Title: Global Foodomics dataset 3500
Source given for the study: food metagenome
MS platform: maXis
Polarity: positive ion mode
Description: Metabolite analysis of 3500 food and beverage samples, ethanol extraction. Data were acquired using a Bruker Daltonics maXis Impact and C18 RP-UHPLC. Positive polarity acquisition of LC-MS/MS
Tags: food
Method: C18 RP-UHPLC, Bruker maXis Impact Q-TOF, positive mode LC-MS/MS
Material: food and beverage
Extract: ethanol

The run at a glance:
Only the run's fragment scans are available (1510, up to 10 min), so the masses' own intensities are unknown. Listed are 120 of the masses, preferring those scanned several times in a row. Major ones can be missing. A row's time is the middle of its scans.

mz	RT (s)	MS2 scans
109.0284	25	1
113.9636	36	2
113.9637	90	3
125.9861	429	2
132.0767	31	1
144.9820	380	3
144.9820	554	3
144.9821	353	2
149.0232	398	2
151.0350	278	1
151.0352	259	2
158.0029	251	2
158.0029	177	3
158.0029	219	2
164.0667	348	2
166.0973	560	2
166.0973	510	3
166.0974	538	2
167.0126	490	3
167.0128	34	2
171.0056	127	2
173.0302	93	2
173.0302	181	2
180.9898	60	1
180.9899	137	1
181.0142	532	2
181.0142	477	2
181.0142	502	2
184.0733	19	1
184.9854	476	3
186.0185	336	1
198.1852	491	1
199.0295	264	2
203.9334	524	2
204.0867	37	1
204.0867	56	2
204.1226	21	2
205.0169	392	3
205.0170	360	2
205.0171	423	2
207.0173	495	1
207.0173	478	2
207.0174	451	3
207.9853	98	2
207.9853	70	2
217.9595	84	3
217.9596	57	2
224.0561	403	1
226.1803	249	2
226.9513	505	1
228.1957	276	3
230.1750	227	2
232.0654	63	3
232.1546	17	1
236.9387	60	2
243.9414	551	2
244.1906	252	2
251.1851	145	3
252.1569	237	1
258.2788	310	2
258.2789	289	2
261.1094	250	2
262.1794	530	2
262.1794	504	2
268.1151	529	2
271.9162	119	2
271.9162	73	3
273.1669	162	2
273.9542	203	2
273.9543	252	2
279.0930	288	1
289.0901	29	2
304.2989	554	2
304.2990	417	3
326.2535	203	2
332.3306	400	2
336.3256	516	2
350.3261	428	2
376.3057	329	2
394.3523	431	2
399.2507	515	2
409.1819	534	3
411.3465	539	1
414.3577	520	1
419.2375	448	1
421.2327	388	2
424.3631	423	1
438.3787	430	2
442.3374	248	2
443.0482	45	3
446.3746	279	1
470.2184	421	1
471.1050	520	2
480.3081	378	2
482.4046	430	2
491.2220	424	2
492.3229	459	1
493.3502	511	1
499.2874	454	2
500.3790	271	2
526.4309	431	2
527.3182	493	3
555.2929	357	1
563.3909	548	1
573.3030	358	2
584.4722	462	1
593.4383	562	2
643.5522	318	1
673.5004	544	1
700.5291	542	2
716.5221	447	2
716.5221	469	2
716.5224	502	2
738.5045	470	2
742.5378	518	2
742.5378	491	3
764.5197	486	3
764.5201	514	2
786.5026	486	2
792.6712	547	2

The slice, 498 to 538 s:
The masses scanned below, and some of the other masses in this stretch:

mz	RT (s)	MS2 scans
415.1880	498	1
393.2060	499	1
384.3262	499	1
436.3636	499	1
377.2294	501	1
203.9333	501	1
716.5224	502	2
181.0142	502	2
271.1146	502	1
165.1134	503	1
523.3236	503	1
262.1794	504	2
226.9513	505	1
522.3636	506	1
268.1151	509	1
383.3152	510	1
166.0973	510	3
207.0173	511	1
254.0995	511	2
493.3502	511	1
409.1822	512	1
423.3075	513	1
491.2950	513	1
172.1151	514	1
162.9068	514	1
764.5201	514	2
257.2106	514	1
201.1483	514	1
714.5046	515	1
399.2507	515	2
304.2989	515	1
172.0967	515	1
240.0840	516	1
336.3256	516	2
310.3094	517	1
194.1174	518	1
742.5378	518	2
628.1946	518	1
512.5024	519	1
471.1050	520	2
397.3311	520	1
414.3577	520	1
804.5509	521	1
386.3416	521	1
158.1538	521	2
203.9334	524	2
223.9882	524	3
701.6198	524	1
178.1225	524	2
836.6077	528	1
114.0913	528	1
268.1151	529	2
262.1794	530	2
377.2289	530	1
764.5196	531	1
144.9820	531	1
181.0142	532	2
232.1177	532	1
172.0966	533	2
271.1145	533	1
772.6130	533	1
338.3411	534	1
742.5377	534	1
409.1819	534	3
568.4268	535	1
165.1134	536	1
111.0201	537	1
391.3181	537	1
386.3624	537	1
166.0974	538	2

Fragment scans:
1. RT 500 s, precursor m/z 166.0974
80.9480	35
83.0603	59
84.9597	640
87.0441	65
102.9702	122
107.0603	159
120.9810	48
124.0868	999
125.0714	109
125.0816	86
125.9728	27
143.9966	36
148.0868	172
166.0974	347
Ion C8H12N3O+, likely [M+H]+ of C8H11N3O; structure open. Estimated probability 0.87.
Ranked candidates for C8H11N3O [M+H]+:
  N-(2,4-diaminophenyl)acetamide, CC(=O)Nc1ccc(N)cc1N 8%
  CC(=O)Nc1cnc(C)nc1C (in silico) 5%
  N-(2,5-dimethylpyrimidin-4-yl)acetamide, CC(=O)Nc1nc(C)ncc1C (in silico) 3%
  none of these 84%
Peaks:
  166.0974 precursor
  148.0868 C8H10N3+ loss of H2O
  125.0714 C6H9N2O+ loss of C2H3N
  124.0868 C6H10N3+ loss of C2H2O
  107.0603 C6H7N2+ loss of C2H5NO
  83.0603 C4H7N2+ loss of C4H5NO

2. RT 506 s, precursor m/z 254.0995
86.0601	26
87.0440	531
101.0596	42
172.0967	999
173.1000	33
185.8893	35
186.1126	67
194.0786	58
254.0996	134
Tentatively 2-[acetyl(2-acetyloxyethyl)amino]ethyl acetate, CC(=O)OCCN(CCOC(C)=O)C(C)=O (C10H17NO5, [M+Na]+). Estimated probability 0.65. Class: Carboxylic acids and derivatives.
Ranked candidates for C10H17NO5 [M+Na]+:
  2-[acetyl(2-acetyloxyethyl)amino]ethyl acetate, CC(=O)OCCN(CCOC(C)=O)C(C)=O 65%
  none of these 35%
Peaks:
  254.0996 precursor
  194.0786 C8H13NNaO3+ loss of C2H4O2
  186.1126 C9H16NO3+ loss of CHNaO2
  172.0967 C8H14NO3+ loss of C2H3NaO2
  101.0596 C5H9O2+
  87.0440 C4H7O2+

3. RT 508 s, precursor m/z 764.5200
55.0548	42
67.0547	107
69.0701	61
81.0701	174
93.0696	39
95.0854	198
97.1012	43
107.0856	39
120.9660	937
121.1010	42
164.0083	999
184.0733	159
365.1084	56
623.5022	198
Ion formula C41H76NNaO8P+; adduct and structure open. Estimated probability 0.95. Class: Glycerophospholipids.
Peaks:
  164.0083 C2H8NNaO4P+
  121.1010 C9H13+
  97.1012 C7H13+
  95.0854 C7H11+
  81.0701 C6H9+
  69.0701 C5H9+
  67.0547 C5H7+
  55.0548 C4H7+

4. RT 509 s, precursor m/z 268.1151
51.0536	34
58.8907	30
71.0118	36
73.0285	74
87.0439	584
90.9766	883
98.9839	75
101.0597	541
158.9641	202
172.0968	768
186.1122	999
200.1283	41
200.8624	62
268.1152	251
Fragments with one fitting formula: 101.0597 C5H9O2+, 87.0439 C4H7O2+, 73.0285 C3H5O2+. No formula scored well. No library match.

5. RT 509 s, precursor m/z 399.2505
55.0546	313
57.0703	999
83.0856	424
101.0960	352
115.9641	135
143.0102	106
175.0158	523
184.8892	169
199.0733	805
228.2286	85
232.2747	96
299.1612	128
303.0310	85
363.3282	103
Likely Tri(butoxyethyl)phosphate, CCCCOCCOP(=O)(OCCOCCCC)OCCOCCCC (C18H39O7P, [M+H]+). Estimated probability 0.87. Class: Organic phosphoric acids and derivatives.
Ranked candidates for C18H39O7P [M+H]+:
  Tri(butoxyethyl)phosphate, CCCCOCCOP(=O)(OCCOCCCC)OCCOCCCC 87%
  none of these 13%
Peaks:
  299.1612 C12H28O6P+ from *OP(=O)(OCCOCCCC)OCCOCCCC
  199.0733 C6H16O5P+
  175.0158 C6H8O4P+
  143.0102 C2H8O5P+
  101.0960 C6H13O+ from *CCOCCCC
  83.0856 C6H11+
  57.0703 C4H9+ from *CCCC
  55.0546 C4H7+

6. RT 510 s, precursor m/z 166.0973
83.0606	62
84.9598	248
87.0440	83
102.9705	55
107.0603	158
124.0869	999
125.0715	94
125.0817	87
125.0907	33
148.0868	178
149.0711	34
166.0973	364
Ion C8H12N3O+, likely [M+H]+ of C8H11N3O; structure open. Estimated probability 0.86.
Ranked candidates for C8H11N3O [M+H]+:
  N-(2,4-diaminophenyl)acetamide, CC(=O)Nc1ccc(N)cc1N 8%
  CC(=O)Nc1cnc(C)nc1C (in silico) 5%
  N-(2,5-dimethylpyrimidin-4-yl)acetamide, CC(=O)Nc1nc(C)ncc1C (in silico) 3%
  none of these 84%
Peaks:
  166.0973 precursor
  148.0868 C8H10N3+ loss of H2O
  125.0715 C6H9N2O+ loss of C2H3N
  124.0869 C6H10N3+ loss of C2H2O
  107.0603 C6H7N2+ loss of C2H5NO
  83.0606 C4H7N2+ loss of C4H5NO

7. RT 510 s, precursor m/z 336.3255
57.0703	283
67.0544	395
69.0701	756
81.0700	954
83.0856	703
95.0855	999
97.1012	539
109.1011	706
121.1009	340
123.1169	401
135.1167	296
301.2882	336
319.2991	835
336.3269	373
Tentatively the lipid FA 22:2 amide (C22H41NO, [M+H]+). Estimated probability 0.92.
Peaks:
  336.3269 precursor
  319.2991 C22H39O+ loss of NH3
  301.2882 C22H37+ loss of H2O + NH3
  135.1167 C10H15+
  123.1169 C9H15+
  121.1009 C9H13+
  109.1011 C8H13+
  97.1012 C7H13+
  95.0855 C7H11+
  83.0856 C6H11+
  81.0700 C6H9+
  69.0701 C5H9+
  67.0544 C5H7+
  57.0703 C4H9+

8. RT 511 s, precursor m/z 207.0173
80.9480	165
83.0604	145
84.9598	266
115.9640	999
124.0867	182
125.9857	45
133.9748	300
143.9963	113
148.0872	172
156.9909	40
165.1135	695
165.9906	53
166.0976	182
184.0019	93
Fragments with one fitting formula: 83.0604 C4H7N2+. No formula scored well. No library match.

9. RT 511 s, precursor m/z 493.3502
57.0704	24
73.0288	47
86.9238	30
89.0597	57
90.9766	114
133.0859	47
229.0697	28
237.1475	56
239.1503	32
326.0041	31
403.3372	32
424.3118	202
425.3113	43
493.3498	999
Ion formula C27H50NaO6+; adduct and structure open.

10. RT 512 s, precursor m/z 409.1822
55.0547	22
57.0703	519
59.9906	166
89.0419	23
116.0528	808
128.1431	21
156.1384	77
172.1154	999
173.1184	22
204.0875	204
Fragments with one fitting formula: 156.1384 C9H18NO+, 57.0703 C4H9+. No formula scored well. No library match.

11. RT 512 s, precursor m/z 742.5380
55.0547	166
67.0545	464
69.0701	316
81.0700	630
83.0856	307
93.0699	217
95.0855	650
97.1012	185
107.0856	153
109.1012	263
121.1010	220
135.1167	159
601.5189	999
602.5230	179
Lipid: PE 36:3 (C41H76NO8P, [M+H]+). Only the total of carbons and double bonds is known.
Peaks:
  601.5189 C39H69O4+
  135.1167 C10H15+
  121.1010 C9H13+
  109.1012 C8H13+
  107.0856 C8H11+
  97.1012 C7H13+
  95.0855 C7H11+
  93.0699 C7H9+
  83.0856 C6H11+
  81.0700 C6H9+
  69.0701 C5H9+
  67.0545 C5H7+
  55.0547 C4H7+

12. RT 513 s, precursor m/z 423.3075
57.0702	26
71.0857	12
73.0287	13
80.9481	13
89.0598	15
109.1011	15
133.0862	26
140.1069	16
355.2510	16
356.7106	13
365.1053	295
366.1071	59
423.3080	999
Fragments with one fitting formula: 140.1069 C8H14NO+, 133.0862 C6H13O3+, 109.1011 C8H13+, 89.0598 C4H9O2+, 57.0702 C4H9+. No formula scored well. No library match.

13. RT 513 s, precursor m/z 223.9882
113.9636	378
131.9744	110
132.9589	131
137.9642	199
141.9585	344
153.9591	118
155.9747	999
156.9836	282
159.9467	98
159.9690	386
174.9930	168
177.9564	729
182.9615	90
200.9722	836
Likely inorganic or metal-containing ion. Estimated probability 0.80.

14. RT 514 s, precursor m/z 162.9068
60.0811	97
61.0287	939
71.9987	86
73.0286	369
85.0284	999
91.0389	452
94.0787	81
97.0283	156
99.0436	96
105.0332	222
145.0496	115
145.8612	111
No formula scored well. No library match.

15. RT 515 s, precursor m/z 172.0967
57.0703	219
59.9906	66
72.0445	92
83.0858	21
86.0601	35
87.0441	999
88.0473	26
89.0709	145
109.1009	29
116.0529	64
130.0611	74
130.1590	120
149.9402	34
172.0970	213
Ion formula C8H14NO3+; adduct and structure open. Estimated probability 0.97.
Peaks:
  172.0970 precursor
  87.0441 C4H7O2+ loss of C4H7NO
  72.0445 C3H6NO+
  57.0703 C4H9+

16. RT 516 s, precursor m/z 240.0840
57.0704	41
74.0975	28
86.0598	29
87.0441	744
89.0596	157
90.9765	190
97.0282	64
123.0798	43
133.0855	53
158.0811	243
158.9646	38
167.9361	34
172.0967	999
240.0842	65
Ion formula C9H15NNaO5+; adduct and structure open. Another ion of the same compound would help confirm this. Estimated probability 0.94.
Peaks:
  240.0842 precursor
  172.0967 C8H14NO3+ loss of CHNaO2
  158.0811 C7H12NO3+ loss of C2H3NaO2
  133.0855 C6H13O3+
  123.0798 C8H11O+
  97.0282 C5H5O2+
  89.0596 C4H9O2+
  87.0441 C4H7O2+
  57.0704 C4H9+

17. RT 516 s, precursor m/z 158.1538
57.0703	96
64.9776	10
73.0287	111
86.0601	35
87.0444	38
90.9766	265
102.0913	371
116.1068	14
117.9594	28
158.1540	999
Tentative composition C9H20NO+. Estimated probability 0.66.
Peaks:
  158.1540 precursor
  102.0913 C5H12NO+ loss of C4H8
  86.0601 C4H8NO+ loss of C5H12
  57.0703 C4H9+

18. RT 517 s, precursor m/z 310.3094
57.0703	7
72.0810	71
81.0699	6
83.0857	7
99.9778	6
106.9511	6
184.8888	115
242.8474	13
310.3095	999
Fragments with one fitting formula: 83.0857 C6H11+, 81.0699 C6H9+, 72.0810 C4H10N+, 57.0703 C4H9+. No formula scored well. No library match.

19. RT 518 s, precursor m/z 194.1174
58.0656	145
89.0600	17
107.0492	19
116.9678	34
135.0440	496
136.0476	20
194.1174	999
Tentatively (4-carboxyphenyl)methyl-trimethylazanium, C[N+](C)(C)Cc1ccc(C(=O)O)cc1 (C11H16NO2, [M]+). Estimated probability 0.58.
Ranked candidates for C11H16NO2 [M]+:
  (4-carboxyphenyl)methyl-trimethylazanium, C[N+](C)(C)Cc1ccc(C(=O)O)cc1 58%
  (3-carboxyphenyl)methyl-trimethylazanium, C[N+](C)(C)Cc1cccc(C(=O)O)c1 6%
  none of these 36%
Peaks:
  194.1174 precursor
  135.0440 C8H7O2+ loss of C3H9N
  58.0656 C3H8N+

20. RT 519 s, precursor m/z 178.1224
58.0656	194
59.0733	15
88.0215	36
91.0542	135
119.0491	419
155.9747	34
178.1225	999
Ion formula C11H16NO+; adduct and structure open. Estimated probability 1.00. Class: Benzene and substituted derivatives.
Ranked candidates for C11H16NO [M]+:
  (3-formylphenyl)methyl-trimethylazanium, C[N+](C)(C)Cc1cccc(C=O)c1 34%
  (2-formylphenyl)methyl-trimethylazanium, C[N+](C)(C)Cc1ccccc1C=O 27%
  trimethyl(phenacyl)azanium, C[N+](C)(C)CC(=O)c1ccccc1 16%
  (4-formylphenyl)methyl-trimethylazanium, C[N+](C)(C)Cc1ccc(C=O)cc1 4%
  none of these 19%
Peaks:
  178.1225 precursor
  119.0491 C8H7O+ loss of C3H9N
  91.0542 C7H7+ loss of C4H9NO
  58.0656 C3H8N+

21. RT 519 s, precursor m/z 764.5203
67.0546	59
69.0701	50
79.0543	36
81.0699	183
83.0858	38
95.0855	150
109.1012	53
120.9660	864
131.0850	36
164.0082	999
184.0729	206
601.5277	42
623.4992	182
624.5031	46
Comes out with scan 11, and together they fit one molecule, C41H76NO8P, as [M+H]+ there and [M+Na]+ here. So this ion is probably C41H76NNaO8P+.
Peaks:
  623.4992 C39H68NaO4+
  164.0082 C2H8NNaO4P+
  109.1012 C8H13+
  95.0855 C7H11+
  81.0699 C6H9+
  69.0701 C5H9+
  67.0546 C5H7+

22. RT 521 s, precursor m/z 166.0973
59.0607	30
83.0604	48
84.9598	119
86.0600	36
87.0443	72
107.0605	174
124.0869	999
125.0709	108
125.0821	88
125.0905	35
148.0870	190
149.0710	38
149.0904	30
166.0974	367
Ion C8H12N3O+, likely [M+H]+ of C8H11N3O; structure open. Estimated probability 0.86.
Ranked candidates for C8H11N3O [M+H]+:
  N-(2,5-dimethylpyrimidin-4-yl)acetamide, CC(=O)Nc1nc(C)ncc1C (in silico) 9%
  CC(=O)Nc1cnc(C)nc1C (in silico) 4%
  CC(=O)Nc1nc(C)cnc1C (in silico) 4%
  none of these 83%
Peaks:
  166.0974 precursor
  148.0870 C8H10N3+ loss of H2O
  125.0709 C6H9N2O+ loss of C2H3N
  124.0869 C6H10N3+ loss of C2H2O
  107.0605 C6H7N2+ loss of C2H5NO
  83.0604 C4H7N2+ loss of C4H5NO

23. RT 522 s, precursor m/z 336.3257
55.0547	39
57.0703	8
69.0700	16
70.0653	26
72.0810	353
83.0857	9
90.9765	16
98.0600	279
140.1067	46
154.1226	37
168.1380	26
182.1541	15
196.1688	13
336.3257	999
Ion C22H42NO+, likely [M+H]+ of C22H41NO; structure open. Estimated probability 0.96. Class: Pyrrolidines.
Peaks:
  336.3257 precursor
  182.1541 C11H20NO+
  168.1380 C10H18NO+
  154.1226 C9H16NO+
  140.1067 C8H14NO+
  98.0600 C5H8NO+
  72.0810 C4H10N+
  70.0653 C4H8N+
  69.0700 C5H9+
  55.0547 C4H7+

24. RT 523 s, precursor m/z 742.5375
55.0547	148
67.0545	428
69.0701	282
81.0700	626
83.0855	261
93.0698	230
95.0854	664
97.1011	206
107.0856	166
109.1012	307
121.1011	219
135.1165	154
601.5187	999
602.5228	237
Level 3: PE 36:3 | C41H76NO8P | [M+H]+.
Peaks:
  601.5187 C39H69O4+
  135.1165 C10H15+
  121.1011 C9H13+
  109.1012 C8H13+
  107.0856 C8H11+
  97.1011 C7H13+
  95.0854 C7H11+
  93.0698 C7H9+
  83.0855 C6H11+
  81.0700 C6H9+
  69.0701 C5H9+
  67.0545 C5H7+
  55.0547 C4H7+

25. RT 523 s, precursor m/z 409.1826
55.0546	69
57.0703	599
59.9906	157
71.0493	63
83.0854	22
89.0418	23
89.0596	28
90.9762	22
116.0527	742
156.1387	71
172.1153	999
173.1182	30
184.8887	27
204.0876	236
Fragments with one fitting formula: 156.1387 C9H18NO+, 71.0493 C4H7O+, 57.0703 C4H9+, 55.0546 C4H7+. No formula scored well. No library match.

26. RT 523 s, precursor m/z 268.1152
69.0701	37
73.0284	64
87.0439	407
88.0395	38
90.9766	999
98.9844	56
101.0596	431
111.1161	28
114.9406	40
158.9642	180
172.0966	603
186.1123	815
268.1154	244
Fragments with one fitting formula: 101.0596 C5H9O2+, 87.0439 C4H7O2+, 73.0284 C3H5O2+. No formula scored well. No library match.

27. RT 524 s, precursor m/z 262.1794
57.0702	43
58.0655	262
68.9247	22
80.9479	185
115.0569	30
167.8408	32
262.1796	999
Fragments with one fitting formula: 58.0655 C3H8N+, 57.0702 C4H9+. No formula scored well. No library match.

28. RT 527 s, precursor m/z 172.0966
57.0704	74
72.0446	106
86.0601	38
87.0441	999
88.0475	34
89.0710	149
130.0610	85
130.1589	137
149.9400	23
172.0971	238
Ion formula C8H14NO3+; adduct and structure open. Estimated probability 0.91.
Peaks:
  172.0971 precursor
  87.0441 C4H7O2+ loss of C4H7NO
  72.0446 C3H6NO+
  57.0704 C4H9+

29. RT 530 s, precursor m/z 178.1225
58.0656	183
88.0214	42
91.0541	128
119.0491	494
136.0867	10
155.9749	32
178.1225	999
Ion formula C11H16NO+; adduct and structure open. Estimated probability 1.00. Class: Benzene and substituted derivatives.
Ranked candidates for C11H16NO [M]+:
  (3-formylphenyl)methyl-trimethylazanium, C[N+](C)(C)Cc1cccc(C=O)c1 34%
  (2-formylphenyl)methyl-trimethylazanium, C[N+](C)(C)Cc1ccccc1C=O 27%
  trimethyl(phenacyl)azanium, C[N+](C)(C)CC(=O)c1ccccc1 16%
  (4-formylphenyl)methyl-trimethylazanium, C[N+](C)(C)Cc1ccc(C=O)cc1 4%
  none of these 19%
Peaks:
  178.1225 precursor
  119.0491 C8H7O+ loss of C3H9N
  91.0541 C7H7+ loss of C4H9NO
  58.0656 C3H8N+

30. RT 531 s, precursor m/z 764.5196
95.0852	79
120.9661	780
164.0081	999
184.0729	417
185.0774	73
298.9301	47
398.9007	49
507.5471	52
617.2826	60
[M+Na]+ of PE 36:3, C41H76NO8P. Another ion of the same compound would help confirm this. Estimated probability 0.90.
Peaks:
  164.0081 C2H8NNaO4P+
  95.0852 C7H11+

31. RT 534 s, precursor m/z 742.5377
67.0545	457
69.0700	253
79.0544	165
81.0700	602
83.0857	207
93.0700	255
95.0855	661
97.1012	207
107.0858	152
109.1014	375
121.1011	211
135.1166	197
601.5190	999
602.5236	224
Appears at about the same time as scan 30, and the two masses fit one molecule, C41H76NO8P, as [M+Na]+ there and [M+H]+ here. phosphatidylethanolamine; PE 36:3; C41H76NO8P; [M+H]+.
Peaks:
  601.5190 C39H69O4+
  135.1166 C10H15+
  121.1011 C9H13+
  109.1014 C8H13+
  107.0858 C8H11+
  97.1012 C7H13+
  95.0855 C7H11+
  93.0700 C7H9+
  83.0857 C6H11+
  81.0700 C6H9+
  79.0544 C6H7+
  69.0700 C5H9+
  67.0545 C5H7+

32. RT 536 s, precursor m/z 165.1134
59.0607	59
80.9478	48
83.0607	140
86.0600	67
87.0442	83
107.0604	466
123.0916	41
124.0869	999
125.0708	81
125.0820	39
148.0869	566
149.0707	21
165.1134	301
Ion formula C8H13N4+; adduct and structure open. Estimated probability 1.00.
Peaks:
  165.1134 precursor
  148.0869 C8H10N3+ loss of NH3
  124.0869 C6H10N3+ loss of C2H3N
  123.0916 C7H11N2+ loss of CH2N2
  107.0604 C6H7N2+ loss of C2H6N2
  83.0607 C4H7N2+ loss of C4H6N2
  59.0607 C2H7N2+

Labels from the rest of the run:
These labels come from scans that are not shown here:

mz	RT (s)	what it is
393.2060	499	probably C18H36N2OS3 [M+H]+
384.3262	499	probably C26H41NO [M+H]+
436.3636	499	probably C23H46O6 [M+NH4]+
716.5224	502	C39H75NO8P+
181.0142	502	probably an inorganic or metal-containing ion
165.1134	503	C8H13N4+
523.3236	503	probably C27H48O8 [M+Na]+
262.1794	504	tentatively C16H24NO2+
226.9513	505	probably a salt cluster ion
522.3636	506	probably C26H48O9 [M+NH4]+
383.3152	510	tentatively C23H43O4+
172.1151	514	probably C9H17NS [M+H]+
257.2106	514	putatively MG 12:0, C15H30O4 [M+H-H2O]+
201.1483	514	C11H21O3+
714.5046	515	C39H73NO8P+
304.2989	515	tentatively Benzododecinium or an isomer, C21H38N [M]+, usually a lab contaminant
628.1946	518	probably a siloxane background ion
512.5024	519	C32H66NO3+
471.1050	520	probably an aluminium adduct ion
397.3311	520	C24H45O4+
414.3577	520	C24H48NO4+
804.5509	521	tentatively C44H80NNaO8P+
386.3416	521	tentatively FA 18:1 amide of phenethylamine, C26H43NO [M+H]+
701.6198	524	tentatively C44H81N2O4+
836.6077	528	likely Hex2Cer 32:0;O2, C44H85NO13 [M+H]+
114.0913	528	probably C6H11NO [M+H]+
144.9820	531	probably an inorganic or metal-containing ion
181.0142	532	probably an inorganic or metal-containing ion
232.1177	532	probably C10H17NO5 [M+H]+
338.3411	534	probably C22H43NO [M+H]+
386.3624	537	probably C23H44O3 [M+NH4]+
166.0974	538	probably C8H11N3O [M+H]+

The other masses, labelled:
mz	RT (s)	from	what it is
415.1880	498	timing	probably [M+Na]+ of the molecule that gives 393.2060 (C18H36N2OS3)
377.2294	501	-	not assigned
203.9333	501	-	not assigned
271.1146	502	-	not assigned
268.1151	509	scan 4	not assigned
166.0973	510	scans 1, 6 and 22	probably C8H11N3O [M+H]+
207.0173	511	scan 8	not assigned
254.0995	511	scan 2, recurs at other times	tentatively 2-[acetyl(2-acetyloxyethyl)amino]ethyl acetate, C10H17NO5 [M+Na]+, usually a lab contaminant (perhaps background, or a peak's tail)
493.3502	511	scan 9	probably C27H50NaO6+
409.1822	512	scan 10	not assigned
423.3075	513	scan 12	not assigned
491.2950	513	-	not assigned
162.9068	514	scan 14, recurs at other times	not assigned (perhaps background, or a peak's tail)
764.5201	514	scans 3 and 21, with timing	probably [M+Na]+ of the molecule that gives 742.5378 (PE 36:3)
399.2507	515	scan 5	likely Tri(butoxyethyl)phosphate, C18H39O7P [M+H]+, usually a lab contaminant
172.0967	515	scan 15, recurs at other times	C8H14NO3+ (perhaps background, or a peak's tail)
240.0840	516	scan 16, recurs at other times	probably C9H15NNaO5+ (perhaps background, or a peak's tail)
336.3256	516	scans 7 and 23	tentatively FA 22:2 amide, C22H41NO [M+H]+, usually a lab contaminant
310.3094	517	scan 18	not assigned
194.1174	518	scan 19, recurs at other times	tentatively (4-carboxyphenyl)methyl-trimethylazanium, C11H16NO2 [M]+, usually a lab contaminant (perhaps background, or a peak's tail)
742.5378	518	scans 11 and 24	PE 36:3, C41H76NO8P [M+H]+
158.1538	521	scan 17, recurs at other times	tentatively C9H20NO+ (perhaps background, or a peak's tail)
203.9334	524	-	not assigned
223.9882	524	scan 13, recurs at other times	probably an inorganic or metal-containing ion (perhaps background, or a peak's tail)
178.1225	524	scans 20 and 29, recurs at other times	C11H16NO+ (perhaps background, or a peak's tail)
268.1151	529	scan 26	not assigned
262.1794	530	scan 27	not assigned
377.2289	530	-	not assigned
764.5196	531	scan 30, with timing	probably [M+Na]+ of the molecule that gives 742.5377 (PE 36:3)
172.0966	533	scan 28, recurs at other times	C8H14NO3+ (perhaps background, or a peak's tail)
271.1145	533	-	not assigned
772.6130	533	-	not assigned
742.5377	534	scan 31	PE 36:3, C41H76NO8P [M+H]+
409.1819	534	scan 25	not assigned
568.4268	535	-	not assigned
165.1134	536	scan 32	C8H13N4+
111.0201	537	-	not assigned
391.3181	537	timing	probably [M+Na]+ of the molecule that gives 386.3624 (C23H44O3)

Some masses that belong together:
- At 499 s, 2 masses probably come from one molecule, C18H36N2OS3: 393.2060 [M+H]+ and 415.1880 [M+Na]+.
- At 518 s, 2 masses probably come from one molecule, PE 36:3 (C41H76NO8P): 742.5378 [M+H]+ and 764.5201 [M+Na]+.
- At 534 s, 2 masses probably come from one molecule, PE 36:3 (C41H76NO8P): 742.5377 [M+H]+ and 764.5196 [M+Na]+.
- At 537 s, 2 masses probably come from one molecule, C23H44O3: 386.3624 [M+NH4]+ and 391.3181 [M+Na]+.